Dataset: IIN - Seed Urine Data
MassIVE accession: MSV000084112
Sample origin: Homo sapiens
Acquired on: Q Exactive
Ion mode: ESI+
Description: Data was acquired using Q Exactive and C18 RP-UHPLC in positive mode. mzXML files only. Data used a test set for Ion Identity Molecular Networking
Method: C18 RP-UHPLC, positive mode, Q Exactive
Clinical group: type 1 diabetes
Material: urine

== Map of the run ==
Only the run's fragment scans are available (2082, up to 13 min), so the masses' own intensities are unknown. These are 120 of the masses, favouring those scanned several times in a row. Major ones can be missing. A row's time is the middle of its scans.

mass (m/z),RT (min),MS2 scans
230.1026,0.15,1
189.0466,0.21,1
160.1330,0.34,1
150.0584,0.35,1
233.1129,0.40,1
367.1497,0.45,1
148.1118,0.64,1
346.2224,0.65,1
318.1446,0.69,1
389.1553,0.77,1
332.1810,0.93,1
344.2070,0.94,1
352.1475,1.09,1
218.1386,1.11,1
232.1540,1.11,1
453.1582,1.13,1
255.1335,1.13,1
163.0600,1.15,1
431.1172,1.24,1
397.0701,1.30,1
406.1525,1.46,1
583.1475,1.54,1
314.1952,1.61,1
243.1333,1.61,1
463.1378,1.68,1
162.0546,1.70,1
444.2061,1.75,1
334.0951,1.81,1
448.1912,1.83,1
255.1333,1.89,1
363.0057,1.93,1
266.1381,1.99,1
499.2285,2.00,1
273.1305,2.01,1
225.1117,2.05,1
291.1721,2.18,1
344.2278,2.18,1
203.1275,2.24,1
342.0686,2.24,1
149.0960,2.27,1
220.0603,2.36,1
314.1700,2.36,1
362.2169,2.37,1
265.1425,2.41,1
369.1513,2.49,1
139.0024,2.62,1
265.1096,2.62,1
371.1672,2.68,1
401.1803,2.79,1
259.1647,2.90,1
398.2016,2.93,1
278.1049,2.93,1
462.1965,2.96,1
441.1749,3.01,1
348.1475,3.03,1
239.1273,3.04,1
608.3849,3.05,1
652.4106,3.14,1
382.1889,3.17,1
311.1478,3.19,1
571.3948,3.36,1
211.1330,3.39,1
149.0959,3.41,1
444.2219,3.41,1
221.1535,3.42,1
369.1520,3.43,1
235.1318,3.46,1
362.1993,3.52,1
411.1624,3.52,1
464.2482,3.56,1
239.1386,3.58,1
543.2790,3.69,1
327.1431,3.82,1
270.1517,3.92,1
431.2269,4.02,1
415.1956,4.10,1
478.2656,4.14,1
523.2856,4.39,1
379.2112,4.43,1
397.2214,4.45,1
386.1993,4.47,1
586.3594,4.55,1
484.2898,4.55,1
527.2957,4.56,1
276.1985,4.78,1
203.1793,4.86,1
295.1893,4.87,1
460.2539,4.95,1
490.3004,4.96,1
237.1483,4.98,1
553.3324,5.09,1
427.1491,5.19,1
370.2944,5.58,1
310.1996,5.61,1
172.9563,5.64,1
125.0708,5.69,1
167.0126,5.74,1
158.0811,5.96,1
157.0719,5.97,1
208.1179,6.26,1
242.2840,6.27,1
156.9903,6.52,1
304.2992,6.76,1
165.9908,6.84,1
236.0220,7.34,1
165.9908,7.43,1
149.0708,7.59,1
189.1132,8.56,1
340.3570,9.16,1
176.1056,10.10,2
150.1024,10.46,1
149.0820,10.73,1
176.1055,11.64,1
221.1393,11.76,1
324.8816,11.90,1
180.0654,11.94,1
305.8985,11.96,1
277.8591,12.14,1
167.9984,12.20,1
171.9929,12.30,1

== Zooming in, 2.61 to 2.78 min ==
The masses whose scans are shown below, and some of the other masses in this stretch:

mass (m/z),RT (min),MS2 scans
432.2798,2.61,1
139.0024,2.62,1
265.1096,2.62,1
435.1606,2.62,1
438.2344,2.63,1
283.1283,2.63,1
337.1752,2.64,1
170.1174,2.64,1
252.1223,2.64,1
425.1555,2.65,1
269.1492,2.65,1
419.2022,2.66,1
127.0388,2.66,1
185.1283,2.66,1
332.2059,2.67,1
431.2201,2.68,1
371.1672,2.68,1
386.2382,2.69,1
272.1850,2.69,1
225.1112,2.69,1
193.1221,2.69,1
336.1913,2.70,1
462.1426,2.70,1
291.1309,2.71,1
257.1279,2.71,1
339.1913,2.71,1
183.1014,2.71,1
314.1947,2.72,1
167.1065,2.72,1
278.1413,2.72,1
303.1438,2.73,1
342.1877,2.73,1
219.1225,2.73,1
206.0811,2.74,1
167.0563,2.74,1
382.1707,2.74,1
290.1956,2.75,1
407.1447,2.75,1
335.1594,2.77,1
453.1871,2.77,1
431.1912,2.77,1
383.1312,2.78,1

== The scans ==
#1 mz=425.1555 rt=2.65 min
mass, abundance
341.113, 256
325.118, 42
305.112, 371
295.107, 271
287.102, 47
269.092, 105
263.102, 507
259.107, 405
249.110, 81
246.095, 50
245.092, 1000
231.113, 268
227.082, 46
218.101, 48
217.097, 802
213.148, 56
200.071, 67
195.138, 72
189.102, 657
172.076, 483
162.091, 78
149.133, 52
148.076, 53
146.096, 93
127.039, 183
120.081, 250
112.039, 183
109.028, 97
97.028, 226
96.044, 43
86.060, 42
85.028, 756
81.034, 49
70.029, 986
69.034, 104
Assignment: C19H25N2O9+; most likely C19H24N2O9 as [M+H]+. No structure assigned.
Peak assignments:
  341.113: C18H17N2O5+
  325.118: C18H17N2O4+
  305.112: C15H17N2O5+
  295.107: C17H15N2O3+
  287.102: C15H15N2O4+
  263.102: C13H15N2O4+
  259.107: C14H15N2O3+
  245.092: C13H13N2O3+
  231.113: C13H15N2O2+
  227.082: C13H11N2O2+
  217.097: C12H13N2O2+
  213.148: C12H21O3+
  200.071: C12H10NO2+
  195.138: C12H19O2+
  189.102: C11H13N2O+
  172.076: C11H10NO+
  162.091: C10H12NO+
  149.133: C11H17+
  148.076: C9H10NO+
  146.096: C10H12N+
  127.039: C6H7O3+
  120.081: C8H10N+
  112.039: C5H6NO2+
  109.028: C6H5O2+
  97.028: C5H5O2+
  96.044: C5H6NO+
  86.060: C4H8NO+
  85.028: C4H5O2+
  81.034: C5H5O+
  70.029: C3H4NO+
  69.034: C4H5O+

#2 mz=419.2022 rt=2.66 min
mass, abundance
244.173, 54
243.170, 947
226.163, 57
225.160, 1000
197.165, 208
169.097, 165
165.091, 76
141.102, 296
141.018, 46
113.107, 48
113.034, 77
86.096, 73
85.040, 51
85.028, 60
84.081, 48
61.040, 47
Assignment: C18H31N2O9+; most likely C18H30N2O9 as [M+H]+. No structure assigned.
Peak assignments:
  243.170: C12H23N2O3+
  225.160: C12H21N2O2+
  197.165: C11H21N2O+
  169.097: C8H13N2O2+
  165.091: C10H13O2+
  141.102: C7H13N2O+
  141.018: C6H5O4+
  113.107: C6H13N2+
  113.034: C4H5N2O2+
  86.096: C5H12N+
  85.040: C3H5N2O+
  85.028: C4H5O2+
  84.081: C5H10N+

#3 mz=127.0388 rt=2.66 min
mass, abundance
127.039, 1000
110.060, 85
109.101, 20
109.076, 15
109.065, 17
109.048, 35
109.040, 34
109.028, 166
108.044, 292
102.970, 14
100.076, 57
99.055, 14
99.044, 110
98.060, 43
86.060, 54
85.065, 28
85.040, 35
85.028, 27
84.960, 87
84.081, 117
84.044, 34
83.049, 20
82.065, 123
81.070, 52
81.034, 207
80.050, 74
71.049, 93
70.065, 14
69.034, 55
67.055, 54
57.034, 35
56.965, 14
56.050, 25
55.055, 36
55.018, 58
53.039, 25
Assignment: Neutral losses: H2O to 109.028, CO to 99.044, CH2O2 to 81.034. By mass alone: 109.028 C6H5O2+, 99.044 C5H7O2+, 85.040 C3H5N2O+, 85.028 C4H5O2+, 83.049 C5H7O+, 81.034 C5H5O+, 71.049 C4H7O+, 69.034 C4H5O+, 67.055 C5H7+, 57.034 C3H5O+, 55.055 C4H7+, 55.018 C3H3O+, 53.039 C4H5+.

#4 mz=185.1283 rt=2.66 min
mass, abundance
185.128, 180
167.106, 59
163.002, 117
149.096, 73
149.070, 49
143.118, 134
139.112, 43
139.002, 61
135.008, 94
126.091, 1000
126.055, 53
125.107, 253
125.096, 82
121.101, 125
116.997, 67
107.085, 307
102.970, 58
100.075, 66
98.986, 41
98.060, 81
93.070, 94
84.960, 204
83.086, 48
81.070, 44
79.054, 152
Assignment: Tentatively N-[3-(2-oxopyrrolidin-1-yl)propyl]acetamide, CC(=O)NCCCN1CCCC1=O or a related isomer (C9H16N2O2, [M+H]+).
Structure candidates for C9H16N2O2 [M+H]+, most likely first:
  N-[3-(2-oxopyrrolidin-1-yl)propyl]acetamide, CC(=O)NCCCN1CCCC1=O 0.29
  none of these 0.71
Peak assignments:
  185.128: C9H17N2O2+ precursor
  143.118: C7H15N2O+
  126.091: C7H12NO+
  126.055: C6H8NO2+
  125.107: C7H13N2+
  125.096: C8H13O+
  107.085: C8H11+
  100.075: C5H10NO+
  98.060: C5H8NO+
  93.070: C7H9+
  83.086: C6H11+
  81.070: C6H9+
  79.054: C6H7+

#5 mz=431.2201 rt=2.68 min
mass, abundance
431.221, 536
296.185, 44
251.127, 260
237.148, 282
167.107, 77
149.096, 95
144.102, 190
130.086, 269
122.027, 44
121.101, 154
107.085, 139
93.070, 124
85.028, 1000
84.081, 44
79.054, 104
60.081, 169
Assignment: Best ion formula, uncertain: C20H35N2O6S+.
Peak assignments:
  431.221: C20H35N2O6S+ precursor
  296.185: C16H26NO4+
  251.127: C14H19O4+
  237.148: C14H21O3+
  167.107: C10H15O2+
  149.096: C10H13O+
  144.102: C7H14NO2+
  130.086: C6H12NO2+
  122.027: C3H8NO2S+
  121.101: C9H13+
  107.085: C8H11+
  93.070: C7H9+
  85.028: C4H5O2+
  84.081: C5H10N+
  79.054: C6H7+
  60.081: C3H10N+

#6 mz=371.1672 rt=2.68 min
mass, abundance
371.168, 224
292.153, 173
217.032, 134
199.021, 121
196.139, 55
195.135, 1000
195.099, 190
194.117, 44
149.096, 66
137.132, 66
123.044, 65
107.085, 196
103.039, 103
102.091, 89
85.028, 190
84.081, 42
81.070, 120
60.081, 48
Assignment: Best ion formula, uncertain: C16H28NaO8+. A better scan would help confirm this.
Peak assignments:
  371.168: C16H28NaO8+ precursor
  217.032: C6H10NaO7+
  199.021: C6H8NaO6+
  195.135: C10H20NaO2+
  195.099: C9H16NaO3+
  149.096: C10H13O+
  137.132: C10H17+
  123.044: C7H7O2+
  107.085: C8H11+
  103.039: C4H7O3+
  85.028: C4H5O2+
  81.070: C6H9+

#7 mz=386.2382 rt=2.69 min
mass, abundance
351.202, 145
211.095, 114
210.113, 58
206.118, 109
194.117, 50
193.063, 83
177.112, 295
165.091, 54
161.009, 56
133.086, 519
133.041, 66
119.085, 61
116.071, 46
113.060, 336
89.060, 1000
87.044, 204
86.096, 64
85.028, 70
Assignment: C16H36NO9+; most likely C16H32O9 as [M+NH4]+. No structure assigned.
Peak assignments:
  351.202: C16H31O8+
  210.113: C11H16NO3+
  206.118: C12H16NO2+
  194.117: C11H16NO2+
  177.112: C8H17O4+
  165.091: C10H13O2+
  161.009: C5H5O6+
  133.086: C6H13O3+
  119.085: C9H11+
  113.060: C6H9O2+
  89.060: C4H9O2+
  87.044: C4H7O2+
  85.028: C4H5O2+

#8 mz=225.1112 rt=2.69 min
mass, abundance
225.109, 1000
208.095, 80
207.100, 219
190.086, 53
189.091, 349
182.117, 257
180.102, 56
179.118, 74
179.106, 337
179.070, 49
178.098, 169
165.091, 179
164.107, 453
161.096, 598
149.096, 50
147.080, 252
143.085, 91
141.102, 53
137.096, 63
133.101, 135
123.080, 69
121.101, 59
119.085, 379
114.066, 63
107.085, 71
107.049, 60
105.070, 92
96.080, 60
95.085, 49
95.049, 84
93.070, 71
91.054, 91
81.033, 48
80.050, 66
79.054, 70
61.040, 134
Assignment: Neutral losses: H2O to 207.100, 2 H2O to 189.091, CH2O2 to 179.106, CH2O2 + H2O to 161.096. By mass alone: 164.107 C10H14NO+, 149.096 C10H13O+, 137.096 C9H13O+, 133.101 C10H13+, 121.101 C9H13+, 119.085 C9H11+, 114.066 C4H8N3O+, 107.085 C8H11+, 107.049 C7H7O+, 105.070 C8H9+, 96.080 C6H10N+, 95.085 C7H11+, 95.049 C6H7O+, 93.070 C7H9+, 91.054 C7H7+, 81.033 C5H5O+, 80.050 C5H6N+, 79.054 C6H7+. Commonly read as 91.054 (benzyl or tropylium), though other structures fit.

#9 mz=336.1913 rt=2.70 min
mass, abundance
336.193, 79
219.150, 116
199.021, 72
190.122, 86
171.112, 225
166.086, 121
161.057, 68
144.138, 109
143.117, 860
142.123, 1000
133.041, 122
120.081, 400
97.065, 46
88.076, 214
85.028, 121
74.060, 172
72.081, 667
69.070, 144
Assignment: Tentatively Ala-Val-Phe, CC(N)C(=O)NC(C(=O)NC(Cc1ccccc1)C(=O)O)C(C)C or a related isomer (C17H25N3O4, [M+H]+).
Structure candidates for C17H25N3O4 [M+H]+, most likely first:
  Ala-Val-Phe, CC(N)C(=O)NC(C(=O)NC(Cc1ccccc1)C(=O)O)C(C)C 0.16
  Val-Ala-Phe, CC(NC(=O)C(N)C(C)C)C(=O)NC(Cc1ccccc1)C(=O)O 0.08
  none of these 0.76
Peak assignments:
  336.193: C17H26N3O4+ precursor
  219.150: C13H19N2O+
  190.122: C12H16NO+
  171.112: C8H15N2O2+
  166.086: C9H12NO2+
  144.138: C8H18NO+
  143.117: C7H15N2O+
  142.123: C8H16NO+
  120.081: C8H10N+
  97.065: C6H9O+
  88.076: C4H10NO+
  85.028: C4H5O2+
  74.060: C3H8NO+
  72.081: C4H10N+
  69.070: C5H9+

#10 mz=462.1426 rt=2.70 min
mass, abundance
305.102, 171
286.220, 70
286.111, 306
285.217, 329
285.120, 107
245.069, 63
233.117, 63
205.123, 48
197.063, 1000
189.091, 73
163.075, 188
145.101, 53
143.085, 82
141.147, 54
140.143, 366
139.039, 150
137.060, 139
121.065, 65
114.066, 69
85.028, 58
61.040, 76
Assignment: Neutral losses: C6H8O6 to 286.111. By mass alone: 145.101 C11H13+, 143.085 C11H11+, 140.143 C9H18N+, 139.039 C7H7O3+, 137.060 C8H9O2+, 121.065 C8H9O+, 114.066 C4H8N3O+, 85.028 C4H5O2+.

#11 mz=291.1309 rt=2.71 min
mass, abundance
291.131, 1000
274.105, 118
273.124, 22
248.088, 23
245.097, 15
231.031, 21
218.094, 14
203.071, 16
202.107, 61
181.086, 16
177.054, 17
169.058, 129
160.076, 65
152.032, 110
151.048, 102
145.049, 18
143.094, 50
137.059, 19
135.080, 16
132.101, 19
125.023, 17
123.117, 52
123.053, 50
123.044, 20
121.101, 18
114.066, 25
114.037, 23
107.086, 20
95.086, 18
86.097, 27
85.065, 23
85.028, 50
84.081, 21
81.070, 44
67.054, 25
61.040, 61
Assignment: C13H20N2NaO4+; most likely C13H20N2O4 as [M+Na]+. No structure assigned.
Peak assignments:
  291.131: C13H20N2NaO4+ precursor
  274.105: C13H17NNaO4+
  218.094: C13H14O3+•
  203.071: C12H11O3+
  202.107: C9H16NO4+
  181.086: C10H13O3+
  177.054: C10H9O3+
  169.058: C5H10N2NaO3+
  160.076: C10H10NO+
  152.032: C5H7NNaO3+
  151.048: C5H8N2NaO2+
  145.049: C6H9O4+
  137.059: C8H9O2+
  135.080: C9H11O+
  132.101: C6H14NO2+
  125.023: C6H5O3+
  123.117: C9H15+
  123.053: C4H8N2NaO+
  123.044: C7H7O2+
  121.101: C9H13+
  107.086: C8H11+
  95.086: C7H11+
  86.097: C5H12N+
  85.065: C5H9O+
  85.028: C4H5O2+
  84.081: C5H10N+
  81.070: C6H9+
  67.054: C5H7+

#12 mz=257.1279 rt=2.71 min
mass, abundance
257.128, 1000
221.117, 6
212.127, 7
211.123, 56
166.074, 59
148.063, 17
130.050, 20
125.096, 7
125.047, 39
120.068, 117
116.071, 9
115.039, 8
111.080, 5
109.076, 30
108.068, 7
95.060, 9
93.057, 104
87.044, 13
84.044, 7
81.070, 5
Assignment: Ion formula C15H17N2O2+; adduct and structure open.
Peak assignments:
  257.128: C15H17N2O2+ precursor
  211.123: C14H15N2+
  166.074: C8H10N2O2+•
  148.063: C8H8N2O+•
  125.096: C8H13O+
  125.047: C6H7NO2+•
  120.068: C7H8N2+•
  116.071: C5H10NO2+
  109.076: C6H9N2+
  93.057: C6H7N+•
  87.044: C4H7O2+
  84.044: C4H6NO+
  81.070: C6H9+

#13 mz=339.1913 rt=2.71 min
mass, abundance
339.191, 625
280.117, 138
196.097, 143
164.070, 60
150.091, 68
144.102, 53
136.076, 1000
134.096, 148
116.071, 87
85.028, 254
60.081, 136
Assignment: Neutral losses: C3H9N to 280.117. Tentative formulas, best first: C17H27N2O5+ 0.63. Assuming C17H27N2O5+: peaks explained: 280.117 C14H18NO5+, 196.097 C10H14NO3+, 164.070 C9H10NO2+, 150.091 C9H12NO+, 144.102 C7H14NO2+, 136.076 C8H10NO+, 134.096 C9H12N+, 116.071 C5H10NO2+, 85.028 C4H5O2+, 60.081 C3H10N+.

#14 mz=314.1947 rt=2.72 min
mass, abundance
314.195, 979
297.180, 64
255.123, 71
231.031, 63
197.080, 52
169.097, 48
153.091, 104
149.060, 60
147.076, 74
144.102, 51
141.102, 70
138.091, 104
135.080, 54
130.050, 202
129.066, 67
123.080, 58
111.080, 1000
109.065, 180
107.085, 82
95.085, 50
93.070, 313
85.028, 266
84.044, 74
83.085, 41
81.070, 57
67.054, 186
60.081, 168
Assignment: Best ion formula, uncertain: C16H28NO5+.
Peak assignments:
  314.195: C16H28NO5+ precursor
  255.123: C13H19O5+
  197.080: C10H13O4+
  153.091: C9H13O2+
  149.060: C9H9O2+
  144.102: C7H14NO2+
  138.091: C8H12NO+
  135.080: C9H11O+
  130.050: C5H8NO3+
  123.080: C8H11O+
  111.080: C7H11O+
  109.065: C7H9O+
  107.085: C8H11+
  95.085: C7H11+
  93.070: C7H9+
  85.028: C4H5O2+
  84.044: C4H6NO+
  83.085: C6H11+
  81.070: C6H9+
  67.054: C5H7+
  60.081: C3H10N+

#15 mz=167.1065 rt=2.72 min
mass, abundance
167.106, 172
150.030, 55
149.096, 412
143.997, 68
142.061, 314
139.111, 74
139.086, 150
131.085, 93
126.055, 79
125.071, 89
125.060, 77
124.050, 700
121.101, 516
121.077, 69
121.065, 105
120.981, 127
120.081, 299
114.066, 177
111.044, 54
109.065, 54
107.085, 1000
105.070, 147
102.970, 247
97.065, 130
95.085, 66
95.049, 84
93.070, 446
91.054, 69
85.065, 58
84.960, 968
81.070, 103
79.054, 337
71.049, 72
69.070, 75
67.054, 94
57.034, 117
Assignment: Neutral losses: H2O to 149.096, CH2O2 to 121.101, C2H6O to 121.065, C2H4O2 to 107.085. By mass alone: 149.096 C10H13O+, 139.111 C9H15O+, 139.086 C7H11N2O+, 125.071 C6H9N2O+, 125.060 C7H9O2+, 124.050 C5H6N3O+, 121.101 C9H13+, 121.065 C8H9O+, 120.081 C8H10N+, 114.066 C4H8N3O+, 111.044 C6H7O2+, 109.065 C7H9O+, 107.085 C8H11+, 105.070 C8H9+, 97.065 C6H9O+, 95.085 C7H11+, 95.049 C6H7O+, 93.070 C7H9+, 91.054 C7H7+, 85.065 C5H9O+, 81.070 C6H9+, 79.054 C6H7+, 71.049 C4H7O+, 69.070 C5H9+, 67.054 C5H7+, 57.034 C3H5O+. Commonly read as 120.081 (phenylalanine immonium), though other structures fit.

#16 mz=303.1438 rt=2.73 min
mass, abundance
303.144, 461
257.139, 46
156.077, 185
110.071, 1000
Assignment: C15H19N4O3+; most likely C15H18N4O3 as [M+H]+. No structure assigned.
Structure candidates for C15H18N4O3 [M+H]+, most likely first:
  Histidinyl-Phenylalanine, NC(Cc1cnc[nH]1)C(=O)NC(Cc1ccccc1)C(=O)O 0.17
  Phe-his, NC(Cc1ccccc1)C(=O)NC(Cc1cnc[nH]1)C(=O)O 0.04
  none of these 0.79
Peak assignments:
  303.144: C15H19N4O3+ precursor
  257.139: C14H17N4O+
  156.077: C6H10N3O2+
  110.071: C5H8N3+

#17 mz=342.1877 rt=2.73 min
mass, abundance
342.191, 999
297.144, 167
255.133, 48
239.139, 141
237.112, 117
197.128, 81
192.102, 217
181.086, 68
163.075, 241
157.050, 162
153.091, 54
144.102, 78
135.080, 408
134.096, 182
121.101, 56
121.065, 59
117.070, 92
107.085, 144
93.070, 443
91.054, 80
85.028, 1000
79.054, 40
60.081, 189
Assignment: C17H28NO6+; most likely C17H27NO6 as [M+H]+. No structure assigned.
Peak assignments:
  342.191: C17H28NO6+ precursor
  237.112: C13H17O4+
  192.102: C11H14NO2+
  181.086: C10H13O3+
  163.075: C10H11O2+
  157.050: C7H9O4+
  153.091: C9H13O2+
  144.102: C7H14NO2+
  135.080: C9H11O+
  134.096: C9H12N+
  121.101: C9H13+
  121.065: C8H9O+
  117.070: C9H9+
  107.085: C8H11+
  93.070: C7H9+
  91.054: C7H7+
  85.028: C4H5O2+
  79.054: C6H7+
  60.081: C3H10N+

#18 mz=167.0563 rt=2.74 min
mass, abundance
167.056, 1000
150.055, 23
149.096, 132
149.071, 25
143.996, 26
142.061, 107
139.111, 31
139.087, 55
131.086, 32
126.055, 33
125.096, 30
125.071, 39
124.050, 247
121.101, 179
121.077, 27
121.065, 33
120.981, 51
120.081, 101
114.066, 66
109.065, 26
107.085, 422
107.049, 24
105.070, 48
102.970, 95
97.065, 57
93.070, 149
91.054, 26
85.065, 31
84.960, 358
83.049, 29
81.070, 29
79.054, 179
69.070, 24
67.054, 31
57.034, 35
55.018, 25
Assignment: C6H7N4O2+; most likely C6H6N4O2 as [M+H]+. No structure assigned. Much of the strong signal is not assigned to this ion.

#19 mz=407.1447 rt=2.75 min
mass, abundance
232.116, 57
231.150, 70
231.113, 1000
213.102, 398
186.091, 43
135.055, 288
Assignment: Best ion formula, uncertain: C19H23N2O8+.
Peak assignments:
  231.150: C14H19N2O+
  231.113: C13H15N2O2+
  213.102: C13H13N2O+
  186.091: C12H12NO+
  135.055: C7H7N2O+

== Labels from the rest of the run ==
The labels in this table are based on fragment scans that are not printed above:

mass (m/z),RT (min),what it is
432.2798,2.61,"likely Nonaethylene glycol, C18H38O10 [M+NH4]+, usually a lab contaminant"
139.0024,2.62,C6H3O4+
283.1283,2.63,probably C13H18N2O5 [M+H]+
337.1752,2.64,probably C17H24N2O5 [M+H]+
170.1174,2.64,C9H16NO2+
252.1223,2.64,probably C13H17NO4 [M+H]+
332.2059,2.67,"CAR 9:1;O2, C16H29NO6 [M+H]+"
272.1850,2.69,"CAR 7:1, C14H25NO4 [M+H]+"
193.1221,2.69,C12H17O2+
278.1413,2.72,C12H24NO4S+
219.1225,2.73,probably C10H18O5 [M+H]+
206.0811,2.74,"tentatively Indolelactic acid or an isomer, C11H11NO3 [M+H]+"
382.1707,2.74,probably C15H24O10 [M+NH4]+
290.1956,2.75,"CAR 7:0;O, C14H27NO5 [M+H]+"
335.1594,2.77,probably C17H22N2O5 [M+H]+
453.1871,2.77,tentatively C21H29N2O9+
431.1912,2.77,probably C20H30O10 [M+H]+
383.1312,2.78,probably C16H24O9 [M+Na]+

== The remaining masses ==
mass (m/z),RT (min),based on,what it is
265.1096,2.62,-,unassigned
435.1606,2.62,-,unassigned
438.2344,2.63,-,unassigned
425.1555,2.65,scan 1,probably C19H24N2O9 [M+H]+
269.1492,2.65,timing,probably [M+H]+ of the molecule that gives 291.1309 (C13H20N2O4)
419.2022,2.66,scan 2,probably C18H30N2O9 [M+H]+
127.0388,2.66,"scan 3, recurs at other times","unassigned (perhaps background, or a peak's tail)"
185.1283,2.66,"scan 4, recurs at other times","tentatively N-[3-(2-oxopyrrolidin-1-yl)propyl]acetamide or an isomer, C9H16N2O2 [M+H]+ (perhaps background, or a peak's tail)"
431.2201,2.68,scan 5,tentatively C20H35N2O6S+
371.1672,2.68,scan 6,tentatively C16H28NaO8+
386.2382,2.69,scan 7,probably C16H32O9 [M+NH4]+
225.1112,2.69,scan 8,unassigned
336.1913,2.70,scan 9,"tentatively Ala-Val-Phe or an isomer, C17H25N3O4 [M+H]+"
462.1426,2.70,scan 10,unassigned
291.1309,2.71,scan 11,probably C13H20N2O4 [M+Na]+
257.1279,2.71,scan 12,C15H17N2O2+
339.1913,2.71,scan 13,unassigned
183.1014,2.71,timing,probably [M+H-2H2O]+ of the molecule that gives 219.1225 (C10H18O5)
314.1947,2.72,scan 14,tentatively C16H28NO5+
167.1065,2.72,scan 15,unassigned
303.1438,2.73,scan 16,probably C15H18N4O3 [M+H]+
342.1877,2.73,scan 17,probably C17H27NO6 [M+H]+
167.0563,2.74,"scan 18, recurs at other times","probably C6H6N4O2 [M+H]+ (the spectrum may be mixed) (perhaps background, or a peak's tail)"
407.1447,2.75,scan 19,tentatively C19H23N2O8+

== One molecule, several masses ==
- At 2.71 min, 2 masses probably come from one molecule, C13H20N2O4: 291.1309 [M+Na]+ and 269.1492 [M+H]+.
- At 2.73 min, 2 masses probably come from one molecule, C10H18O5: 219.1225 [M+H]+ and 183.1014 [M+H-2H2O]+.